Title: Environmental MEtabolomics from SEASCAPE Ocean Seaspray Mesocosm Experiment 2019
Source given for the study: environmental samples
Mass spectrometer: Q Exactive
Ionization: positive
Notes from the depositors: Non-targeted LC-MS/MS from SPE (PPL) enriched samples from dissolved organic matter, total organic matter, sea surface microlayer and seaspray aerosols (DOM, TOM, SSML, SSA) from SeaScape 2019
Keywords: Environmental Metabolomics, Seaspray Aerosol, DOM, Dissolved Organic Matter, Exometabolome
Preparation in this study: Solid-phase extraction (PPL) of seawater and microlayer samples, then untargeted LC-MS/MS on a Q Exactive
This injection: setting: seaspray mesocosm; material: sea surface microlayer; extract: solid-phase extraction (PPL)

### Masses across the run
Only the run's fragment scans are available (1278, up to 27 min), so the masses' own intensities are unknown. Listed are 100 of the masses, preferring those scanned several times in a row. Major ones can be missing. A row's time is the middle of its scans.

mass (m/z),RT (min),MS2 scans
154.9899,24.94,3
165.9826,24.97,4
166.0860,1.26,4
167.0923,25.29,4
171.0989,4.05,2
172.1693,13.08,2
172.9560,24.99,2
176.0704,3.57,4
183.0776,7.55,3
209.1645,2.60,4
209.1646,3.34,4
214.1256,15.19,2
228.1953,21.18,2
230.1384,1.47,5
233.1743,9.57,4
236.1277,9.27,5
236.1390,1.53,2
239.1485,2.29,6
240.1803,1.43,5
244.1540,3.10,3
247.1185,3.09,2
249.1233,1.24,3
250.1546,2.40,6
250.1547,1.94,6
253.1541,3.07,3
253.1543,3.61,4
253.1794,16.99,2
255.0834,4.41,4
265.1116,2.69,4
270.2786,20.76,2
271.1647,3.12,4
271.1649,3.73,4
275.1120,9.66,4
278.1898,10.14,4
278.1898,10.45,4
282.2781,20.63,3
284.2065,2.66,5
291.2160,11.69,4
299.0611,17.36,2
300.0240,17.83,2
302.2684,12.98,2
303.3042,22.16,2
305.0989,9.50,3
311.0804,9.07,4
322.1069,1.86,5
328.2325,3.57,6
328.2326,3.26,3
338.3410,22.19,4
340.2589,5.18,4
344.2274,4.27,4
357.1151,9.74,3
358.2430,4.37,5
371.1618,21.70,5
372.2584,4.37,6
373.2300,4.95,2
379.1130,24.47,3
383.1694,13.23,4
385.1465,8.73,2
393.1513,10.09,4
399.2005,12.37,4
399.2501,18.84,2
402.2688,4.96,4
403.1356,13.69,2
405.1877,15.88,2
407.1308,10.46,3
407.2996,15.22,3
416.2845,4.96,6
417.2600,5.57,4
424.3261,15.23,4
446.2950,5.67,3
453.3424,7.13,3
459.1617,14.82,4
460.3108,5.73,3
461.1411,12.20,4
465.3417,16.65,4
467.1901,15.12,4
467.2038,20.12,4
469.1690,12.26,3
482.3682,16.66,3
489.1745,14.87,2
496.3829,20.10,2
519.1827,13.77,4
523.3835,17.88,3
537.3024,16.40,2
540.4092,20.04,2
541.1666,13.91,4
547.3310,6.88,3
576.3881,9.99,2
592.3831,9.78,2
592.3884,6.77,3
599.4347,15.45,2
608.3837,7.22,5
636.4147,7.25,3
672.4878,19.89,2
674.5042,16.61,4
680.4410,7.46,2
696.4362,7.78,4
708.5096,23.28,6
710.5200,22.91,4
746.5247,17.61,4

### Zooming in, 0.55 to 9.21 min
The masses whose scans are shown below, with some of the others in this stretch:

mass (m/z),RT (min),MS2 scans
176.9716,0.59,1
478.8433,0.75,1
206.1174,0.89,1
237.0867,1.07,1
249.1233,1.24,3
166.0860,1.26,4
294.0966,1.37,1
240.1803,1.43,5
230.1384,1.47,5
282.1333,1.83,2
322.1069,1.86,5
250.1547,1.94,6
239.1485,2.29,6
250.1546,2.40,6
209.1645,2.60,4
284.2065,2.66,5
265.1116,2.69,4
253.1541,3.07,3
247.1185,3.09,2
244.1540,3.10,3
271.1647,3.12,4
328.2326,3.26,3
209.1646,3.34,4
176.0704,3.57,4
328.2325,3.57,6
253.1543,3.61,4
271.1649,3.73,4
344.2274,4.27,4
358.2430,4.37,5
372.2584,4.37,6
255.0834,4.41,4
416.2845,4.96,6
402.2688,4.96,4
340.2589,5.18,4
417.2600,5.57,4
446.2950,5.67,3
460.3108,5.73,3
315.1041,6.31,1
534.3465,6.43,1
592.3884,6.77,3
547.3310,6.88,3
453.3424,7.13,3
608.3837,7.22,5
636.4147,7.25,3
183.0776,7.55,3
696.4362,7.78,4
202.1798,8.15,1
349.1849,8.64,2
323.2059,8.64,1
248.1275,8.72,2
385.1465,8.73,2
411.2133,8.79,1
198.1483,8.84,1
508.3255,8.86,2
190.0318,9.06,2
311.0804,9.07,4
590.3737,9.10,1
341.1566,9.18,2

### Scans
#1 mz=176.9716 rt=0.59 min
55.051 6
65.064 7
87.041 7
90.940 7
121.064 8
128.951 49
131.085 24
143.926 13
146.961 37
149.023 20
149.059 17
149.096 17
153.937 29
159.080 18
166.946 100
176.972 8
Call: Reads as inorganic or metal-containing ion. This scan alone may not settle the call.

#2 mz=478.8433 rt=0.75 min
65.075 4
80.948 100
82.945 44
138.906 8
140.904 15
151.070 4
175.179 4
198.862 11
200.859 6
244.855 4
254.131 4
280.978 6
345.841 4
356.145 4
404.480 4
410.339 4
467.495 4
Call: Reads as inorganic or metal-containing ion.

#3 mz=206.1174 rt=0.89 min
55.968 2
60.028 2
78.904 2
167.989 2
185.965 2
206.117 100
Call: Best ion formula, uncertain: C12H16NO2+.

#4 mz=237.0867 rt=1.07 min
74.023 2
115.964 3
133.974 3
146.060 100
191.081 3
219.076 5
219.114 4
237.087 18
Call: Ion formula C11H13N2O4+; adduct and structure open.
Ranked candidates for C11H12N2O4 [M+H]+: 0.34 3-(3-hydroxy-2-oxo-2,3-dihydro-1H-indol-3-yl)-alanine, NC(CC1(O)C(=O)Nc2ccccc21)C(=O)O; 0.06 O=C(O)C(Cc1c[nH]c2ccc(O)cc12)NO; 0.04 Formylkynurenine, NC(CC(=O)c1ccccc1NC=O)C(=O)O; 0.56 other
Peak assignments: 237.087 C11H13N2O4+ precursor; 219.076 C11H11N2O3+; 146.060 C9H8NO+

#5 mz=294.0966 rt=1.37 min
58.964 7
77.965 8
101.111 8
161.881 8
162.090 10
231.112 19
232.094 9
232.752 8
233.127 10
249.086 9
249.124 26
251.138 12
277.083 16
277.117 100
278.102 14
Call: Best ion formula, uncertain: C14H16NO6+. Another ion of the same compound would help confirm this. Some main peaks are unassigned, so the spectrum may be mixed.

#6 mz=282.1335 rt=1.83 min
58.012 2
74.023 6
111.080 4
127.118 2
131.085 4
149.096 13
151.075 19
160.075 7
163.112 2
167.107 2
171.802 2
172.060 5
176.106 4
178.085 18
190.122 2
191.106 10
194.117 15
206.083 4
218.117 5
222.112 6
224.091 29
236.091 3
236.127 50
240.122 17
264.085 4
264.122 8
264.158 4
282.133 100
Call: Ion C14H20NO5+, likely [M+H]+ of C14H19NO5; structure open. Likely class: Carboxylic acids and derivatives.
Ranked candidates for C14H19NO5 [M+H]+: 0.22 CC(=O)C=CC=C(C)C1CNC(C(=O)O)C1CC(=O)O (in silico); 0.78 other
Peak assignments: 282.133 C14H20NO5+ precursor; 264.122 C14H18NO4+; 240.122 C12H18NO4+; 236.127 C13H18NO3+; 236.091 C12H14NO4+; 224.091 C11H14NO4+; 222.112 C12H16NO3+; 218.117 C13H16NO2+; 194.117 C11H16NO2+; 191.106 C12H15O2+; 190.122 C12H16NO+; 178.085 C10H12NO2+; 176.106 C11H14NO+; 172.060 C7H10NO4+; 163.112 C11H15O+; 160.075 C10H10NO+; 151.075 C9H11O2+; 149.096 C10H13O+; 131.085 C10H11+; 111.080 C7H11O+; 74.023 C2H4NO2+

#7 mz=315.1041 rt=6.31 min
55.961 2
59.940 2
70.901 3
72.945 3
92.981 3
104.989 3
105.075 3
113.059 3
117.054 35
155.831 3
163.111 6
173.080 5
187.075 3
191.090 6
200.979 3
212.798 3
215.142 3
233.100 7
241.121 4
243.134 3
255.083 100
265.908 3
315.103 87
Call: Ion C12H20NaO8+, likely [M+Na]+ of C12H20O8; structure open. Likely class: Glycerolipids.
Ranked candidates for C12H20O8 [M+Na]+: 0.33 [3-(2,3-diacetyloxypropoxy)-2-hydroxypropyl] acetate, CC(=O)OCC(O)COCC(COC(C)=O)OC(C)=O; 0.16 CC(=O)OCC(COCC(CO)OC(C)=O)OC(C)=O; 0.09 [2-(2,3-diacetyloxypropoxy)-3-hydroxypropyl] acetate, CC(=O)OCC(CO)OCC(COC(C)=O)OC(C)=O; 0.03 [3-acetyloxy-2-(2-acetyloxy-1-methoxyethoxy)propyl] acetate, COC(COC(C)=O)OC(COC(C)=O)COC(C)=O; 0.39 other
Peak assignments: 315.103 C12H20NaO8+ precursor; 255.083 C10H16NaO6+; 173.080 C8H13O4+; 163.111 C11H15O+; 117.054 C5H9O3+

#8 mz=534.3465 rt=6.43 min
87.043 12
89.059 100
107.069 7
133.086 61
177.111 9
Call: Ion C23H52NO12+, likely [M+NH4]+ of C23H48O12; structure open.
Peak assignments: 177.111 C8H17O4+; 133.086 C6H13O3+; 107.069 C4H11O3+; 89.059 C4H9O2+; 87.043 C4H7O2+

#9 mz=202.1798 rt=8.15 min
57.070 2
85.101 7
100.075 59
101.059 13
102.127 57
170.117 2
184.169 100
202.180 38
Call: Ion C11H24NO2+, likely [M+H]+ of C11H23NO2; structure open.
Ranked candidates for C11H23NO2 [M+H]+: 0.30 N-hexyl-5-hydroxypentanamide, CCCCCCNC(=O)CCCCO; 0.04 5-(hexylamino)pentanoic acid, CCCCCCNCCCCC(=O)O; 0.04 N-hexyl-4-hydroxypentanamide, CCCCCCNC(=O)CCC(C)O; 0.62 other
Peak assignments: 202.180 C11H24NO2+ precursor; 184.169 C11H22NO+; 102.127 C6H16N+; 101.059 C5H9O2+; 100.075 C5H10NO+; 85.101 C6H13+

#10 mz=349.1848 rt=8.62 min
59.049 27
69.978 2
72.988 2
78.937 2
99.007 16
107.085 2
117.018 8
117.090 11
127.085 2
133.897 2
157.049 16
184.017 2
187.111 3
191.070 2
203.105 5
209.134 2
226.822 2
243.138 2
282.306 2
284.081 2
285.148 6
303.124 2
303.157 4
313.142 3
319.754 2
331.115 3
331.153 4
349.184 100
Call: Ion C16H29O8+, likely [M+H]+ of C16H28O8; structure open.
Peak assignments: 349.184 C16H29O8+ precursor; 203.105 C13H15O2+; 191.070 C11H11O3+; 187.111 C13H15O+; 157.049 C7H9O4+; 117.090 C6H13O2+; 117.018 C4H5O4+; 107.085 C8H11+; 99.007 C4H3O3+; 59.049 C3H7O+

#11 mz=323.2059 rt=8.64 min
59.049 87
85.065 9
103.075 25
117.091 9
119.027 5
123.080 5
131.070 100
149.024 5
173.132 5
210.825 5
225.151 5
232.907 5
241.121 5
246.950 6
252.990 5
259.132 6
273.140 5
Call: Ion C15H31O7+, likely [M+H]+ of C15H30O7; structure open.
Ranked candidates for C15H30O7 [M+H]+: 0.16 CC(O)COC(C)COC(C)COC(C)COC(C)C(=O)O (in silico); 0.03 CC(O)COC(C)COC(C)COC(C)COCCC(=O)O; 0.81 other
Peak assignments: 173.132 C13H17+; 131.070 C6H11O3+; 123.080 C8H11O+; 117.091 C6H13O2+; 103.075 C5H11O2+; 85.065 C5H9O+; 59.049 C3H7O+

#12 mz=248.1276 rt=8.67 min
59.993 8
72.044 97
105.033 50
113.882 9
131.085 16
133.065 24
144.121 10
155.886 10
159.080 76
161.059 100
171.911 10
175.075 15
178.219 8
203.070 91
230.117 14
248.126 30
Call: Ion C14H18NO3+, likely [M+H]+ of C14H17NO3; structure open.
Peak assignments: 248.126 C14H18NO3+ precursor; 230.117 C14H16NO2+; 203.070 C12H11O3+; 175.075 C11H11O2+; 161.059 C10H9O2+; 159.080 C11H11O+; 133.065 C9H9O+; 131.085 C10H11+; 105.033 C7H5O+; 72.044 C3H6NO+

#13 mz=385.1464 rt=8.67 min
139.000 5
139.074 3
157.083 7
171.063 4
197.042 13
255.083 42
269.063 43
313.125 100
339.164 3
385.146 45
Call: Ion C16H26NaO9+, likely [M+Na]+ of C16H26O9; structure open.
Peak assignments: 385.146 C16H26NaO9+ precursor; 313.125 C13H22NaO7+; 269.063 C10H14NaO7+; 255.083 C10H16NaO6+; 197.042 C7H10NaO5+; 171.063 C6H12NaO4+; 157.083 C6H14NaO3+; 139.000 C4H4NaO4+

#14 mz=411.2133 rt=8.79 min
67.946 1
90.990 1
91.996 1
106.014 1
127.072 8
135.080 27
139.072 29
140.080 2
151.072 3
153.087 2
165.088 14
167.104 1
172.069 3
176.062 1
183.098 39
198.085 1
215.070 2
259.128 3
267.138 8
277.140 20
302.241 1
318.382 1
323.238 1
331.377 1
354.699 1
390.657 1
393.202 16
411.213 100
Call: Ion C21H27N6O3+, likely [M+H]+ of C21H26N6O3; structure open. Likely class: Benzene and substituted derivatives.
Ranked candidates for C21H26N6O3 [M+H]+: 0.21 CC(C)(c1ccc(O)cc1)c1ccc(OCC(O)CNc2nc(N)nc(N)n2)cc1 (in silico); 0.79 other
Peak assignments: 411.213 C21H27N6O3+ precursor; 393.202 C21H25N6O2+; 277.140 C12H17N6O2+; 215.070 C13H11O3+; 183.098 C6H11N6O+; 165.088 C6H9N6+; 135.080 C9H11O+

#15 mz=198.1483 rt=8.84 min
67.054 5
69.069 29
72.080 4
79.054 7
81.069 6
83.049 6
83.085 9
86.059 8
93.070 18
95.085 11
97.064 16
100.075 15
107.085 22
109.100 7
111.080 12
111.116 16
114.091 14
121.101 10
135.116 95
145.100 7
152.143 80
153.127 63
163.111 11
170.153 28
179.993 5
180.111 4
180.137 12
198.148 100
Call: Ion formula C11H20NO2+; adduct and structure open.
Ranked candidates for C11H19NO2 [M+H]+: 0.11 azacyclododecane-2,12-dione, O=C1CCCCCCCCCC(=O)N1; 0.89 other
Peak assignments: 198.148 C11H20NO2+ precursor; 180.137 C11H18NO+; 170.153 C10H20NO+; 163.111 C11H15O+; 153.127 C10H17O+; 152.143 C10H18N+; 145.100 C11H13+; 135.116 C10H15+; 121.101 C9H13+; 114.091 C6H12NO+; 111.116 C8H15+; 111.080 C7H11O+; 109.100 C8H13+; 107.085 C8H11+; 100.075 C5H10NO+; 97.064 C6H9O+; 95.085 C7H11+; 93.070 C7H9+; 86.059 C4H8NO+; 83.085 C6H11+; 83.049 C5H7O+; 81.069 C6H9+; 79.054 C6H7+; 69.069 C5H9+; 67.054 C5H7+

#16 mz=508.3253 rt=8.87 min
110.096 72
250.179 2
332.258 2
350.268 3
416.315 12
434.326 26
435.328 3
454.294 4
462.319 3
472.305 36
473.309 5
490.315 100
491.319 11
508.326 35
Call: Ion formula C28H46NO7+; adduct and structure open.
Peak assignments: 508.326 C28H46NO7+ precursor; 490.315 C28H44NO6+; 472.305 C28H42NO5+; 454.294 C28H40NO4+; 434.326 C26H44NO4+; 416.315 C26H42NO3+; 110.096 C7H12N+

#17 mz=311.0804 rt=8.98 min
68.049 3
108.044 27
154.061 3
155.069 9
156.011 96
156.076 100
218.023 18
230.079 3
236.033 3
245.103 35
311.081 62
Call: Sulfadimethoxine, C12H14N4O4S, [M+H]+, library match (level 2). SMILES COc1cc(NS(=O)(=O)c2ccc(N)cc2)nc(OC)n1.
Peak assignments: 311.081 C12H15N4O4S+ precursor; 245.103 C12H13N4O2+; 218.023 C6H8N3O4S+ (*S(=O)(=O)Nc1cc(OC)nc(OC)n1); 156.076 C6H10N3O2+ (*Nc1cc(OC)nc(OC)n1); 156.011 C6H6NO2S+ (*S(=O)(=O)c1ccc(N)cc1); 154.061 C6H8N3O2+ (*Nc1cc(OC)nc(OC)n1); 108.044 C6H6NO+

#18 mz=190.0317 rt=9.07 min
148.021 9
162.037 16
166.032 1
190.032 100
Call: Ion formula C10H8NOS+; adduct and structure open.
Ranked candidates for C10H9NO2S [M+H-H2O]+: 0.30 3-(1,3-benzothiazol-2-yl)propanoic acid, O=C(O)CCc1nc2ccccc2s1; 0.70 other
Peak assignments: 190.032 C10H8NOS+ precursor; 162.037 C9H8NS+; 148.021 C8H6NS+

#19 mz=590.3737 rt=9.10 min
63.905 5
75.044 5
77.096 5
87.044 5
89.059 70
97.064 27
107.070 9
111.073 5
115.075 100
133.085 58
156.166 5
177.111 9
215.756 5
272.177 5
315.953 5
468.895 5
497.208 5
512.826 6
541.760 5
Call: Ion C26H56NO13+, likely [M+NH4]+ of C26H52O13; structure open.
Ranked candidates for C26H52O13 [M+NH4]+: 0.34 CCCC(=O)OCCOCCOCCOCCOCCOCCOCCOCCOCCOCCOCCO; 0.09 C=COCCOCCOCCOCCOCCOCCOCCOCCOCCOCCOCCOCCO; 0.04 CC(C)C(=O)OCCOCCOCCOCCOCCOCCOCCOCCOCCOCCOCCO (in silico); 0.53 other
Peak assignments: 177.111 C8H17O4+; 133.085 C6H13O3+; 115.075 C6H11O2+; 107.070 C4H11O3+; 97.064 C6H9O+; 89.059 C4H9O2+; 87.044 C4H7O2+; 75.044 C3H7O2+

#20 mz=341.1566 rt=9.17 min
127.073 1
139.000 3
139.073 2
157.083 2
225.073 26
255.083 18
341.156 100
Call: Ion C15H26NaO7+, likely [M+Na]+ of C15H26O7; structure open.
Ranked candidates for C15H26O7 [M+Na]+: 0.11 CCC(CO)(CO)COC(=O)C=CC(=O)OCC(C)(C)CO (in silico); 0.89 other
Peak assignments: 341.156 C15H26NaO7+ precursor; 255.083 C10H16NaO6+; 225.073 C9H14NaO5+; 157.083 C6H14NaO3+; 139.073 C6H12NaO2+; 139.000 C4H4NaO4+; 127.073 C5H12NaO2+

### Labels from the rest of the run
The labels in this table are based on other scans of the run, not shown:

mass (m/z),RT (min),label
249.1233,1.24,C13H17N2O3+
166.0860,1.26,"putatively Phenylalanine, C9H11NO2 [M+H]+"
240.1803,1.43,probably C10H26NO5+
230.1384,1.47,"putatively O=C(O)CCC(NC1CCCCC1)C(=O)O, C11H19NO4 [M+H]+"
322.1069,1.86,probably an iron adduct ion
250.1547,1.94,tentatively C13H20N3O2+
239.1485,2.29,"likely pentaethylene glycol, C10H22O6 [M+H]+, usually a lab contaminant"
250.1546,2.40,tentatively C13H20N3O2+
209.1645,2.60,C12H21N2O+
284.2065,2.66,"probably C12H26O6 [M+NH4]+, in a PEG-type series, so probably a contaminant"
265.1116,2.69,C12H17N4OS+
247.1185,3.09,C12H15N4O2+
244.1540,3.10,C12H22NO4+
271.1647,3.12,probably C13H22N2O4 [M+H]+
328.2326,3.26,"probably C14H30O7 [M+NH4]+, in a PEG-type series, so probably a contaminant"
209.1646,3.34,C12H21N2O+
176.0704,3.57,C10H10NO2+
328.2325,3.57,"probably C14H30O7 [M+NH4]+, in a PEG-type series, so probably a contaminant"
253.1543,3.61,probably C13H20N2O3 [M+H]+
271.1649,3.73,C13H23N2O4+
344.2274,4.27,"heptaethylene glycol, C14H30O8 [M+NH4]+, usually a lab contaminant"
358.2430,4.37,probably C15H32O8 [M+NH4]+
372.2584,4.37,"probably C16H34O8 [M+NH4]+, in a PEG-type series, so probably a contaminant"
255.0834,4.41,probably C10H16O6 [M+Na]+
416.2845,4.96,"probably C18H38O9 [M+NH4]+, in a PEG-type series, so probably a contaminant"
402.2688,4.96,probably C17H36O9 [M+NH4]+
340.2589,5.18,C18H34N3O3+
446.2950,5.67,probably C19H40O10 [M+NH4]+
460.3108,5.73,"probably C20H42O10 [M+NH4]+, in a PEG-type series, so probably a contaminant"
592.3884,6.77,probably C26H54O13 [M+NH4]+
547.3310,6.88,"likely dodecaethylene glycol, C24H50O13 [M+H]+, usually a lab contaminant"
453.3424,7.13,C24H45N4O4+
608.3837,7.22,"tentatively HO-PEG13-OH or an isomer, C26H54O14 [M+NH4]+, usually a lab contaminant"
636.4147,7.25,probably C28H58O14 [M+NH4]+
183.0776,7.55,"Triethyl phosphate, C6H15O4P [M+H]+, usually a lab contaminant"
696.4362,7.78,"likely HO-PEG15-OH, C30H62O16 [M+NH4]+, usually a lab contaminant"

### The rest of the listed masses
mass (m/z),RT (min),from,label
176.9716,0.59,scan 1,probably an inorganic or metal-containing ion
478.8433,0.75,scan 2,probably an inorganic or metal-containing ion
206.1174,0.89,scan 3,tentatively C12H16NO2+
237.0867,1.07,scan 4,C11H13N2O4+
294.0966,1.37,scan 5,tentatively C14H16NO6+ (the spectrum may be mixed)
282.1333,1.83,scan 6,probably C14H19NO5 [M+H]+
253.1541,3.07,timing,probably [M+H-H2O]+ of the molecule that gives 271.1647 (C13H22N2O4)
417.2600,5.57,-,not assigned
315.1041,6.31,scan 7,probably C12H20O8 [M+Na]+
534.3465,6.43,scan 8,probably C23H48O12 [M+NH4]+
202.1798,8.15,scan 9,probably C11H23NO2 [M+H]+
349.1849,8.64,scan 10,probably C16H28O8 [M+H]+
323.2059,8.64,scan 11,probably C15H30O7 [M+H]+
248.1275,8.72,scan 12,probably C14H17NO3 [M+H]+
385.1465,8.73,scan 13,probably C16H26O9 [M+Na]+
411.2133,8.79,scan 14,probably C21H26N6O3 [M+H]+
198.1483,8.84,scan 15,C11H20NO2+
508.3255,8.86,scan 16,C28H46NO7+
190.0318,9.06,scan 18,C10H8NOS+
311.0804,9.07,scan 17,"putatively Sulfadimethoxine, C12H14N4O4S [M+H]+, often an added standard"
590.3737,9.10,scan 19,probably C26H52O13 [M+NH4]+
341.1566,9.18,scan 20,probably C15H26O7 [M+Na]+

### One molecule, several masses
- At 3.12 min, 2 masses probably come from one molecule, C13H22N2O4: 271.1647 [M+H]+ and 253.1541 [M+H-H2O]+.